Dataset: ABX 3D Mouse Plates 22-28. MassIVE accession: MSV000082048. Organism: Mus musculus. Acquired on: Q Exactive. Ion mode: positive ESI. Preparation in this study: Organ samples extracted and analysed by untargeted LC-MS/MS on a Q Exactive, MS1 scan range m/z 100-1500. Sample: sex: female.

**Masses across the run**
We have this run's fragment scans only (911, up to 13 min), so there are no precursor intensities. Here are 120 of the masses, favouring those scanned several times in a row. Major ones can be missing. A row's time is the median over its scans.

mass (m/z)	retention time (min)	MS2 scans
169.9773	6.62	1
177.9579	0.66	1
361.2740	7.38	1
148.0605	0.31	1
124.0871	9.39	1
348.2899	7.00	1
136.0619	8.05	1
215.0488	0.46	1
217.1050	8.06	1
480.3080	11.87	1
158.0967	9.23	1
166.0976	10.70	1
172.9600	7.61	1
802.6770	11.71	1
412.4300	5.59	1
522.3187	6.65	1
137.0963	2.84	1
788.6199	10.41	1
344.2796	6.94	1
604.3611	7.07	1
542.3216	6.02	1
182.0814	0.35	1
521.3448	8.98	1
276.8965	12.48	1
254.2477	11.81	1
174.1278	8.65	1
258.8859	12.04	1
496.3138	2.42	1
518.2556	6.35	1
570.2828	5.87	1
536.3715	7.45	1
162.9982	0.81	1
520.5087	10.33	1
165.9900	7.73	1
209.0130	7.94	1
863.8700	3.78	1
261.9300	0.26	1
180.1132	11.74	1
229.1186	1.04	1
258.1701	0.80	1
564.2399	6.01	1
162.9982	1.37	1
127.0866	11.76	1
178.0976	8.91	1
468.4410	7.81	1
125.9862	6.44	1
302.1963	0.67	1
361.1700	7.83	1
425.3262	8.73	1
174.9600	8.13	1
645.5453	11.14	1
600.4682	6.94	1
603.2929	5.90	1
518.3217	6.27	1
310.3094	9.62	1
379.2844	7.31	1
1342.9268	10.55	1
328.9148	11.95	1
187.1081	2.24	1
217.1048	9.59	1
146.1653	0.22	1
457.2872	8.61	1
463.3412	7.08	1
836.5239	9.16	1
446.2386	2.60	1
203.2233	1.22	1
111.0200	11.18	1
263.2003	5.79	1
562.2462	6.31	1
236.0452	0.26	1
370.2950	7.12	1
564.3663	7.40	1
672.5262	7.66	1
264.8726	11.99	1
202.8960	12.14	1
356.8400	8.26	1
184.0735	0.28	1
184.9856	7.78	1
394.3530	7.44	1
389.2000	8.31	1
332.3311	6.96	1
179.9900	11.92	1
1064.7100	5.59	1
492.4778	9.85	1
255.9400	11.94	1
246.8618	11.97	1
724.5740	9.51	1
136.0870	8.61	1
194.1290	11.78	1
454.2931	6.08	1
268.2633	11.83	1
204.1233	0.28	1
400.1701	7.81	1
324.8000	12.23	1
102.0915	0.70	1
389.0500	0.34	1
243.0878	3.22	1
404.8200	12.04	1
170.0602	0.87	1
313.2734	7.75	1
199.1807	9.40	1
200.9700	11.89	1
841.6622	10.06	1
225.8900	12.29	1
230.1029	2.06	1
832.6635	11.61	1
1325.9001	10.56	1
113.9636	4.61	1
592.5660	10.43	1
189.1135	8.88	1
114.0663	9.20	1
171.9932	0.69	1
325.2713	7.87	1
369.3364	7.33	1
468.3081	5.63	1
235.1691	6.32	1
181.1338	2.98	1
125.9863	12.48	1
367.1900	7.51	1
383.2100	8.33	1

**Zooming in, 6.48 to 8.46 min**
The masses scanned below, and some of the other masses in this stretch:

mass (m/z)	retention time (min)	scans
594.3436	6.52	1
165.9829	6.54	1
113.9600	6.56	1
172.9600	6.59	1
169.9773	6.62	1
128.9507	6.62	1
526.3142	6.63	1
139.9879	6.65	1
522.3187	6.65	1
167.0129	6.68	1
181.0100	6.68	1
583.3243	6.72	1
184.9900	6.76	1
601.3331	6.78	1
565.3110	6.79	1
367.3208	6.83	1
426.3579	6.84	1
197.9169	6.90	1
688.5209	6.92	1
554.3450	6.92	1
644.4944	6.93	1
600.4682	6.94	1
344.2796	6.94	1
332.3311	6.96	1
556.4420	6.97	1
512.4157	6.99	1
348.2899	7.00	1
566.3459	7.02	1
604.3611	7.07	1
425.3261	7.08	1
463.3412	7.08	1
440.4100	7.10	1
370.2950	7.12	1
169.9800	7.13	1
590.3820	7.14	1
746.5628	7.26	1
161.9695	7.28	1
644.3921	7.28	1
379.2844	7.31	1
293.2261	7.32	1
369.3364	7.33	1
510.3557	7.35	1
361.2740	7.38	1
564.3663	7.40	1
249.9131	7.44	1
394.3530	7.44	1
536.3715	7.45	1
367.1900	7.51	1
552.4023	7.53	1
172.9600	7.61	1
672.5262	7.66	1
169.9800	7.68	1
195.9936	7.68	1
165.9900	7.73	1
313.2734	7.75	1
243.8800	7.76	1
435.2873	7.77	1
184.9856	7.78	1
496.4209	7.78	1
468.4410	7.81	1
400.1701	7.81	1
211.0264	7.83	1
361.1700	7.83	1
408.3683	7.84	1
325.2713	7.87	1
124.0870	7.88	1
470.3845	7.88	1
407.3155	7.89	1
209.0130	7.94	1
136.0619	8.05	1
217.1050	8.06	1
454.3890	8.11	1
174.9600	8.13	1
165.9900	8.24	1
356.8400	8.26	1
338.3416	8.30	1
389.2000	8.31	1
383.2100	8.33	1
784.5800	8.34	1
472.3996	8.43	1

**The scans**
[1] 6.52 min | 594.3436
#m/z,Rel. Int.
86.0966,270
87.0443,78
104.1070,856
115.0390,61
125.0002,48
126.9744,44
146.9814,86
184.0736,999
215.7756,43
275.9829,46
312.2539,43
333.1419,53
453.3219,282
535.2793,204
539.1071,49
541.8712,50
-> Best ion formula, uncertain: C28H53NO10P+. A better scan would help confirm this.
Assigned peaks: m/z 86.0966 C5H12N+ | m/z 87.0443 C4H7O2+ | m/z 104.1070 C5H14NO+ | m/z 115.0390 C5H7O3+ | m/z 125.0002 C2H6O4P+ | m/z 184.0736 C5H15NO4P+ | m/z 312.2539 C18H34NO3+ | m/z 453.3219 C26H45O6+

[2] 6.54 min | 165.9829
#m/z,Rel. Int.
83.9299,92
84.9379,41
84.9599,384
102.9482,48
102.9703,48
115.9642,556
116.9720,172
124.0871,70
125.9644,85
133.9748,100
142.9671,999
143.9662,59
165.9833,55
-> Reads as inorganic or metal-containing ion.

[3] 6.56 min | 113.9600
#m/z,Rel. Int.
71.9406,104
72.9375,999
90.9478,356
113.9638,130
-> Reads as inorganic or metal-containing ion.

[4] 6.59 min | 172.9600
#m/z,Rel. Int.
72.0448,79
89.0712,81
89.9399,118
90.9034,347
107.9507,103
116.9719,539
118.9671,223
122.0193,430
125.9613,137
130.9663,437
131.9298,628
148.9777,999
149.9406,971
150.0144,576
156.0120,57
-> Reads as inorganic or metal-containing ion.

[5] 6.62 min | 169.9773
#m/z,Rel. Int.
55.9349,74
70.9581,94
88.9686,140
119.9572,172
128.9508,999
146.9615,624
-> Reads as inorganic or metal-containing ion.

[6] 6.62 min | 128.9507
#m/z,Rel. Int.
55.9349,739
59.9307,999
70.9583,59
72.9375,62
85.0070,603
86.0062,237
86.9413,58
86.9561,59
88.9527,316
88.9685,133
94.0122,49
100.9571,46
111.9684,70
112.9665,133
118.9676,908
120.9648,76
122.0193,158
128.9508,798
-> Reads as inorganic or metal-containing ion.

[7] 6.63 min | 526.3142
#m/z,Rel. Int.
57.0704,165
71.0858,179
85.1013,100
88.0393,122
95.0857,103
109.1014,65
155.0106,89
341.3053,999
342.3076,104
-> Probably LPS 18:0, C24H48NO9P, as [M+H]+.
Assigned peaks: m/z 57.0704 C4H9+ | m/z 71.0858 C5H11+ | m/z 85.1013 C6H13+ | m/z 88.0393 C3H6NO2+ | m/z 95.0857 C7H11+ | m/z 109.1014 C8H13+ | m/z 155.0106 C3H8O5P+ | m/z 341.3053 C21H41O3+

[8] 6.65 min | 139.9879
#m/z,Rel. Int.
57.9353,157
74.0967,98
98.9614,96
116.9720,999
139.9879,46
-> Reads as inorganic or metal-containing ion. A better scan would help confirm this.

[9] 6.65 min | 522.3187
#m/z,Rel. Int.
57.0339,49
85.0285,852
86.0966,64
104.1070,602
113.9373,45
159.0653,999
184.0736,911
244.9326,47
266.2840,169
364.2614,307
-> A weak lead: PE O-20:2;O, C25H48NO8P, [M+H]+.
Assigned peaks: m/z 57.0339 C3H5O+ | m/z 85.0285 C4H5O2+ | m/z 86.0966 C5H12N+ | m/z 104.1070 C5H14NO+ | m/z 159.0653 C7H11O4+ | m/z 184.0736 C5H15NO4P+ | m/z 266.2840 C18H36N+ | m/z 364.2614 C18H39NO4P+

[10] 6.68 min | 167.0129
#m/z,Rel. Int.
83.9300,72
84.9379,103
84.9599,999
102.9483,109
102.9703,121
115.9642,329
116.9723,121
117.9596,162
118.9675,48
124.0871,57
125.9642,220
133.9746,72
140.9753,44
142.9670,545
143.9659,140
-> Reads as inorganic or metal-containing ion.

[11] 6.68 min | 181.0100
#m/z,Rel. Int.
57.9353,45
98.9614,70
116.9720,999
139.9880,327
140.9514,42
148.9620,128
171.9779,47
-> Reads as inorganic or metal-containing ion.

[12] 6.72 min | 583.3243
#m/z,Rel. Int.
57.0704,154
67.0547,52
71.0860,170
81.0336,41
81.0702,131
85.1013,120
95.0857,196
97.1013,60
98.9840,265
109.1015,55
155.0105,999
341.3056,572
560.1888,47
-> Probably LPI 18:0, C27H53O12P, as [M+H-H2O]+.
Assigned peaks: m/z 57.0704 C4H9+ | m/z 67.0547 C5H7+ | m/z 71.0860 C5H11+ | m/z 81.0336 C5H5O+ | m/z 81.0702 C6H9+ | m/z 85.1013 C6H13+ | m/z 95.0857 C7H11+ | m/z 97.1013 C7H13+ | m/z 98.9840 H4O4P+ | m/z 109.1015 C8H13+ | m/z 155.0105 C3H8O5P+ | m/z 341.3056 C21H41O3+

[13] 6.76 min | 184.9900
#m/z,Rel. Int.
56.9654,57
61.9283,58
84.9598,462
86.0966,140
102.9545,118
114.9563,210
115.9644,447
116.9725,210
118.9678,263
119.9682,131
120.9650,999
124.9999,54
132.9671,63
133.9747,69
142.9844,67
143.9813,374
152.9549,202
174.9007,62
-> Reads as inorganic or metal-containing ion.

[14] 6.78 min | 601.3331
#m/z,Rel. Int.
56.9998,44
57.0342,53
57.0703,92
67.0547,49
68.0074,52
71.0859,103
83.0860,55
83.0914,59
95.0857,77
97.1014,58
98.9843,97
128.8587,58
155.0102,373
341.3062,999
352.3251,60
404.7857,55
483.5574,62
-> Comes out with scan 12, and together they fit one molecule, C27H53O12P, as [M+H-H2O]+ there and [M+H]+ here. Probably LPI 18:0, C27H53O12P, as [M+H]+.
Assigned peaks: m/z 57.0342 C3H5O+ | m/z 57.0703 C4H9+ | m/z 67.0547 C5H7+ | m/z 71.0859 C5H11+ | m/z 83.0860 C6H11+ | m/z 95.0857 C7H11+ | m/z 97.1014 C7H13+ | m/z 98.9843 H4O4P+ | m/z 155.0102 C3H8O5P+ | m/z 341.3062 C21H41O3+

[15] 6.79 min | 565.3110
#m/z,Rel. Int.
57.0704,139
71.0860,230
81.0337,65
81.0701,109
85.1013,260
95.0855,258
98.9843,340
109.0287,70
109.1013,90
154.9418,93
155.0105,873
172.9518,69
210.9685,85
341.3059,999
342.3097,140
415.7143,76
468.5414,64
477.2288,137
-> Probably LPI 18:0, C27H53O12P, as [M+H-2H2O]+.
Assigned peaks: m/z 57.0704 C4H9+ | m/z 71.0860 C5H11+ | m/z 81.0337 C5H5O+ | m/z 81.0701 C6H9+ | m/z 85.1013 C6H13+ | m/z 95.0855 C7H11+ | m/z 98.9843 H4O4P+ | m/z 109.0287 C6H5O2+ | m/z 109.1013 C8H13+ | m/z 155.0105 C3H8O5P+ | m/z 341.3059 C21H41O3+

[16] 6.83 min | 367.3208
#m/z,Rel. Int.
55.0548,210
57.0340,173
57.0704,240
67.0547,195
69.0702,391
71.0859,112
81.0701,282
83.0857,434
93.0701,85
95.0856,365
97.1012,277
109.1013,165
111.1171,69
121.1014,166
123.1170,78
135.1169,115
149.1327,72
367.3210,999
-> The ion is C23H43O3+. Class: Glycerolipids.
Assigned peaks: m/z 55.0548 C4H7+ | m/z 57.0340 C3H5O+ | m/z 57.0704 C4H9+ | m/z 67.0547 C5H7+ | m/z 69.0702 C5H9+ | m/z 71.0859 C5H11+ | m/z 81.0701 C6H9+ | m/z 83.0857 C6H11+ | m/z 93.0701 C7H9+ | m/z 95.0856 C7H11+ | m/z 97.1012 C7H13+ | m/z 109.1013 C8H13+ | m/z 111.1171 C8H15+ | m/z 121.1014 C9H13+ | m/z 123.1170 C9H15+ | m/z 135.1169 C10H15+ | m/z 149.1327 C11H17+ | m/z 367.3210 C23H43O3+ (precursor)

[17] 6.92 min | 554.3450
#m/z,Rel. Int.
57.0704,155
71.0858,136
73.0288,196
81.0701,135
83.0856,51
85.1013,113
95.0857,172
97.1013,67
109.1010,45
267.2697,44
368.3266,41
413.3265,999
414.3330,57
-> The ion is C26H53NO9P+. Class: Glycerophospholipids.
Assigned peaks: m/z 57.0704 C4H9+ | m/z 71.0858 C5H11+ | m/z 73.0288 C3H5O2+ | m/z 81.0701 C6H9+ | m/z 83.0856 C6H11+ | m/z 85.1013 C6H13+ | m/z 95.0857 C7H11+ | m/z 97.1013 C7H13+ | m/z 109.1010 C8H13+ | m/z 267.2697 C18H35O+ | m/z 413.3265 C24H45O5+

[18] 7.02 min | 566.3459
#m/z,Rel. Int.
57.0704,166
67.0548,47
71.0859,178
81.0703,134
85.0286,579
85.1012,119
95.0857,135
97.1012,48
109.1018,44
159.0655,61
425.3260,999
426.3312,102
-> The ion is C27H53NO9P+. Class: Glycerophospholipids.
Assigned peaks: m/z 57.0704 C4H9+ | m/z 67.0548 C5H7+ | m/z 71.0859 C5H11+ | m/z 81.0703 C6H9+ | m/z 85.0286 C4H5O2+ | m/z 85.1012 C6H13+ | m/z 95.0857 C7H11+ | m/z 97.1012 C7H13+ | m/z 109.1018 C8H13+ | m/z 159.0655 C7H11O4+ | m/z 425.3260 C25H45O5+

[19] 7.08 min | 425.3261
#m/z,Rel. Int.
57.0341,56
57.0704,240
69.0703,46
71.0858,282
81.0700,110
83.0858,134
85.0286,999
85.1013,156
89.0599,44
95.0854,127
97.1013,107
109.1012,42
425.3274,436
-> Best ion formula, uncertain: C25H45O5+.
Assigned peaks: m/z 57.0341 C3H5O+ | m/z 57.0704 C4H9+ | m/z 69.0703 C5H9+ | m/z 71.0858 C5H11+ | m/z 81.0700 C6H9+ | m/z 83.0858 C6H11+ | m/z 85.0286 C4H5O2+ | m/z 85.1013 C6H13+ | m/z 95.0854 C7H11+ | m/z 97.1013 C7H13+ | m/z 109.1012 C8H13+ | m/z 425.3274 C25H45O5+ (precursor)

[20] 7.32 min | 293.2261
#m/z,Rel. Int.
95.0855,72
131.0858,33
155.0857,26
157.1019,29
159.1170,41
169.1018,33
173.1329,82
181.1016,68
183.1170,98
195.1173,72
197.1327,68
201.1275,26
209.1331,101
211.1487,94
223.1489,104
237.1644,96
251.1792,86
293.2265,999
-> The ion is C22H29+. This ion alone may not settle the call.
Assigned peaks: m/z 95.0855 C7H11+ | m/z 131.0858 C10H11+ | m/z 155.0857 C12H11+ | m/z 157.1019 C12H13+ | m/z 159.1170 C12H15+ | m/z 169.1018 C13H13+ | m/z 173.1329 C13H17+ | m/z 181.1016 C14H13+ | m/z 183.1170 C14H15+ | m/z 195.1173 C15H15+ (C7H14 lost) | m/z 197.1327 C15H17+ (C7H12 lost) | m/z 209.1331 C16H17+ (C6H12 lost) | m/z 211.1487 C16H19+ (C6H10 lost) | m/z 223.1489 C17H19+ (C5H10 lost) | m/z 237.1644 C18H21+ (C4H8 lost) | m/z 251.1792 C19H23+ (C3H6 lost) | m/z 293.2265 C22H29+ (precursor)

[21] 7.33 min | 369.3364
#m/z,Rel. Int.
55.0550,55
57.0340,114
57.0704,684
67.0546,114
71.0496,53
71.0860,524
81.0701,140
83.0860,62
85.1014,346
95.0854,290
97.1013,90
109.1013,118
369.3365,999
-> The ion is C23H45O3+.
Assigned peaks: m/z 55.0550 C4H7+ | m/z 57.0340 C3H5O+ | m/z 57.0704 C4H9+ | m/z 67.0546 C5H7+ | m/z 71.0496 C4H7O+ | m/z 71.0860 C5H11+ | m/z 81.0701 C6H9+ | m/z 83.0860 C6H11+ | m/z 85.1014 C6H13+ | m/z 95.0854 C7H11+ | m/z 97.1013 C7H13+ | m/z 109.1013 C8H13+ | m/z 369.3365 C23H45O3+ (precursor)

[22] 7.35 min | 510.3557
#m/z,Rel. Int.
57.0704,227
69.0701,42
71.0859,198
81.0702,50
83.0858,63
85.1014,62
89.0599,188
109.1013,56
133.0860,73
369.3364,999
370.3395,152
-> Lipid: LPE 20:0 (C25H52NO7P, [M+H]+).
Assigned peaks: m/z 57.0704 C4H9+ | m/z 69.0701 C5H9+ | m/z 71.0859 C5H11+ | m/z 81.0702 C6H9+ | m/z 83.0858 C6H11+ | m/z 85.1014 C6H13+ | m/z 109.1013 C8H13+ | m/z 369.3364 C23H45O3+

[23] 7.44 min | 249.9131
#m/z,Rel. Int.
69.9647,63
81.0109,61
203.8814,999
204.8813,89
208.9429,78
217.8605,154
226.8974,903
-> Reads as inorganic or metal-containing ion.

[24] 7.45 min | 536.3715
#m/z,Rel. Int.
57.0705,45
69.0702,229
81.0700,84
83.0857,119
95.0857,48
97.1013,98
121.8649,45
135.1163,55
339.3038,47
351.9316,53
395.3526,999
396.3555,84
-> Lipid: LPE 22:1 (C27H54NO7P, [M+H]+). Double-bond position and branching are not determined.
Assigned peaks: m/z 57.0705 C4H9+ | m/z 69.0702 C5H9+ | m/z 81.0700 C6H9+ | m/z 83.0857 C6H11+ | m/z 95.0857 C7H11+ | m/z 97.1013 C7H13+ | m/z 135.1163 C10H15+ | m/z 339.3038 C25H39+ | m/z 395.3526 C25H47O3+

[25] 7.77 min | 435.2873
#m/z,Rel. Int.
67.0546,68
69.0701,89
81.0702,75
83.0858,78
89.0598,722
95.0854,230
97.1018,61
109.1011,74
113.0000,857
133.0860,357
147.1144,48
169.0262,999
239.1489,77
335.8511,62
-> C22H44O6P+; most likely C22H43O6P as [M+H]+. No structure assigned.
Assigned peaks: m/z 67.0546 C5H7+ | m/z 69.0701 C5H9+ | m/z 81.0702 C6H9+ | m/z 83.0858 C6H11+ | m/z 95.0854 C7H11+ | m/z 97.1018 C7H13+ | m/z 109.1011 C8H13+ | m/z 113.0000 CH6O4P+ | m/z 169.0262 C4H10O5P+
Ranked candidates for C22H43O6P [M+H]+: 0.15 CCCCCCCCC=CCCCCCCC=COCC(O)COP(=O)(O)OC (in silico) | 0.85 something else

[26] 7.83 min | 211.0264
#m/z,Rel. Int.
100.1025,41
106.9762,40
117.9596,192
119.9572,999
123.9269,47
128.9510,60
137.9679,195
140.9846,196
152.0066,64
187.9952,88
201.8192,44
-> Reads as inorganic or metal-containing ion.

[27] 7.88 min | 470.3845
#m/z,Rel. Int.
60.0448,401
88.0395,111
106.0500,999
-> Formula only (level 4): ion C27H52NO5+; adduct uncertain.
Assigned peaks: m/z 60.0448 C2H6NO+ | m/z 88.0395 C3H6NO2+ | m/z 106.0500 C3H8NO3+

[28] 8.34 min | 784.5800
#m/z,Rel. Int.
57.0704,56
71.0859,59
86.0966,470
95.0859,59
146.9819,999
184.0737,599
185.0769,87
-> The ion is C42H84NNaO8P+. Class: Glycerophospholipids.
Assigned peaks: m/z 57.0704 C4H9+ | m/z 71.0859 C5H11+ | m/z 86.0966 C5H12N+ | m/z 95.0859 C7H11+ | m/z 146.9819 C2H5NaO4P+

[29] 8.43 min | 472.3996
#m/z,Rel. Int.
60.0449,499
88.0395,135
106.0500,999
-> The ion is C27H54NO5+.
Assigned peaks: m/z 60.0449 C2H6NO+ | m/z 88.0395 C3H6NO2+ | m/z 106.0500 C3H8NO3+

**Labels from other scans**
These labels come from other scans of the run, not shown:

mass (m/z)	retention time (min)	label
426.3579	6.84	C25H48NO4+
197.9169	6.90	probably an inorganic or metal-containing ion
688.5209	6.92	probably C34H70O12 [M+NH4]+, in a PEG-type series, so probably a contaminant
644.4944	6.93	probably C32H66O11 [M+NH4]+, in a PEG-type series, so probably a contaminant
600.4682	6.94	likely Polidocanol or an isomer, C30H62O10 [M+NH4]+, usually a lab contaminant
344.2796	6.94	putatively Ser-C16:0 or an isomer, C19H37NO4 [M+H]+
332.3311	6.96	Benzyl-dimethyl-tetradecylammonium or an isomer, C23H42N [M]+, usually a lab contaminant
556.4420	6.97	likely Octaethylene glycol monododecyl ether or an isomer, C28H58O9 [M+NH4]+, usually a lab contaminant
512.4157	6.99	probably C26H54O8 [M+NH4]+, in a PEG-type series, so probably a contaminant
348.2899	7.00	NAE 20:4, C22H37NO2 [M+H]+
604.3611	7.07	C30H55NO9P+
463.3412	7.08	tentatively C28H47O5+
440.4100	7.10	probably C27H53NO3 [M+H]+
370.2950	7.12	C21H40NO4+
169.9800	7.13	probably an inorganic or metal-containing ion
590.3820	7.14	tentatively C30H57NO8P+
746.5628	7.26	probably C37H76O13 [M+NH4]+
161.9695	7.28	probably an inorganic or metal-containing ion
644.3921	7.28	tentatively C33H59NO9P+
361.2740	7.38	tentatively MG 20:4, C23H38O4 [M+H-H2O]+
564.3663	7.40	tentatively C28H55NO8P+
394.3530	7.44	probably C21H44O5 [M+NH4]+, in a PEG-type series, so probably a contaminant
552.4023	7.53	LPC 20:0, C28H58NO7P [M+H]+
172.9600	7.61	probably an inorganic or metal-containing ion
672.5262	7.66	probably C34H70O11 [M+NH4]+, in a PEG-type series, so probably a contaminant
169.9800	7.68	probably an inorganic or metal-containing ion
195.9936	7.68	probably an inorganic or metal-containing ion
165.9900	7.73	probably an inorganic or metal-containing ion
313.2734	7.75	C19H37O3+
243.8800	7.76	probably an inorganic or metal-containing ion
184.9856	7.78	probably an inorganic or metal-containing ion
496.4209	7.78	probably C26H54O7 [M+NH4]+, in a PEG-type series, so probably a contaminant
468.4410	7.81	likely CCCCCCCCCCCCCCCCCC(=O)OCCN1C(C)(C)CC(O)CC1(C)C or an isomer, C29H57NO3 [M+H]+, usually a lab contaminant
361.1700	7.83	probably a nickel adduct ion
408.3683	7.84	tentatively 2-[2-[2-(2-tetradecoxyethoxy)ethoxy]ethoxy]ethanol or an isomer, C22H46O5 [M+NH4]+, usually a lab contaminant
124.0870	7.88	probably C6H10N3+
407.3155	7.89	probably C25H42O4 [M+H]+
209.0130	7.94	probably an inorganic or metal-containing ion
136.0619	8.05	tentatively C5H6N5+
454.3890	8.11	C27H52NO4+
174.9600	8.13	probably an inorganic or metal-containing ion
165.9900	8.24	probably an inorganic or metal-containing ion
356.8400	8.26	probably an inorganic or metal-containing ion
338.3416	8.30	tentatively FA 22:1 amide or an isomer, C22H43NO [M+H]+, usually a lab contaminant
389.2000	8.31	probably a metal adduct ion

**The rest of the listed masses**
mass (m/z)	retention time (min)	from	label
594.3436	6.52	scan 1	tentatively C28H53NO10P+
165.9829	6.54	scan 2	probably an inorganic or metal-containing ion
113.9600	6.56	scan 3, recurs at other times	probably an inorganic or metal-containing ion (perhaps background, or a peak's tail)
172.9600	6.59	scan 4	probably an inorganic or metal-containing ion
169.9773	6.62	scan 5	probably an inorganic or metal-containing ion
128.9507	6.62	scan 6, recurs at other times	probably an inorganic or metal-containing ion (perhaps background, or a peak's tail)
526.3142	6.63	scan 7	likely LPS 18:0, C24H48NO9P [M+H]+
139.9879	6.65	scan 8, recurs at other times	probably an inorganic or metal-containing ion (perhaps background, or a peak's tail)
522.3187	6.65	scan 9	tentatively PE O-20:2;O, C25H48NO8P [M+H]+
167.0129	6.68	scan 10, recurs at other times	probably an inorganic or metal-containing ion (perhaps background, or a peak's tail)
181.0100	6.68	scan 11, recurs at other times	probably an inorganic or metal-containing ion (perhaps background, or a peak's tail)
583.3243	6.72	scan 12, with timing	probably [M+H-H2O]+ of the molecule that gives 601.3331 (likely LPI 18:0)
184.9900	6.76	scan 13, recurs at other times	probably an inorganic or metal-containing ion (perhaps background, or a peak's tail)
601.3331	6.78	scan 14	likely LPI 18:0, C27H53O12P [M+H]+
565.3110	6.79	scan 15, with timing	probably [M+H-2H2O]+ of the molecule that gives 601.3331 (likely LPI 18:0)
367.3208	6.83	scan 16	C23H43O3+
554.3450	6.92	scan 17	C26H53NO9P+
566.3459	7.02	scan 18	C27H53NO9P+
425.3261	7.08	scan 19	tentatively C25H45O5+
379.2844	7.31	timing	probably [M+H]+ of the molecule that gives 361.2740 (tentatively MG 20:4)
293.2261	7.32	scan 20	probably C22H29+
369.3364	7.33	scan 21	C23H45O3+
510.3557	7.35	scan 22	LPE 20:0, C25H52NO7P [M+H]+
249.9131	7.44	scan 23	probably an inorganic or metal-containing ion
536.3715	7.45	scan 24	LPE 22:1, C27H54NO7P [M+H]+
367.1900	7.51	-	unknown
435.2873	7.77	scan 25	probably C22H43O6P [M+H]+
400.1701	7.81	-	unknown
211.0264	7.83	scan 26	probably an inorganic or metal-containing ion
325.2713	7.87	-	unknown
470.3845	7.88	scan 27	C27H52NO5+
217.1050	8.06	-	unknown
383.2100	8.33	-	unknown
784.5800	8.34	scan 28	C42H84NNaO8P+
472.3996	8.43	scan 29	C27H54NO5+

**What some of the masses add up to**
- At 6.78 min, 3 masses probably come from one molecule, likely LPI 18:0 (C27H53O12P): 601.3331 [M+H]+, 583.3243 [M+H-H2O]+ and 565.3110 [M+H-2H2O]+.
- At 7.38 min, 2 masses probably come from one molecule, tentatively MG 20:4 (C23H38O4): 361.2740 [M+H-H2O]+ and 379.2844 [M+H]+.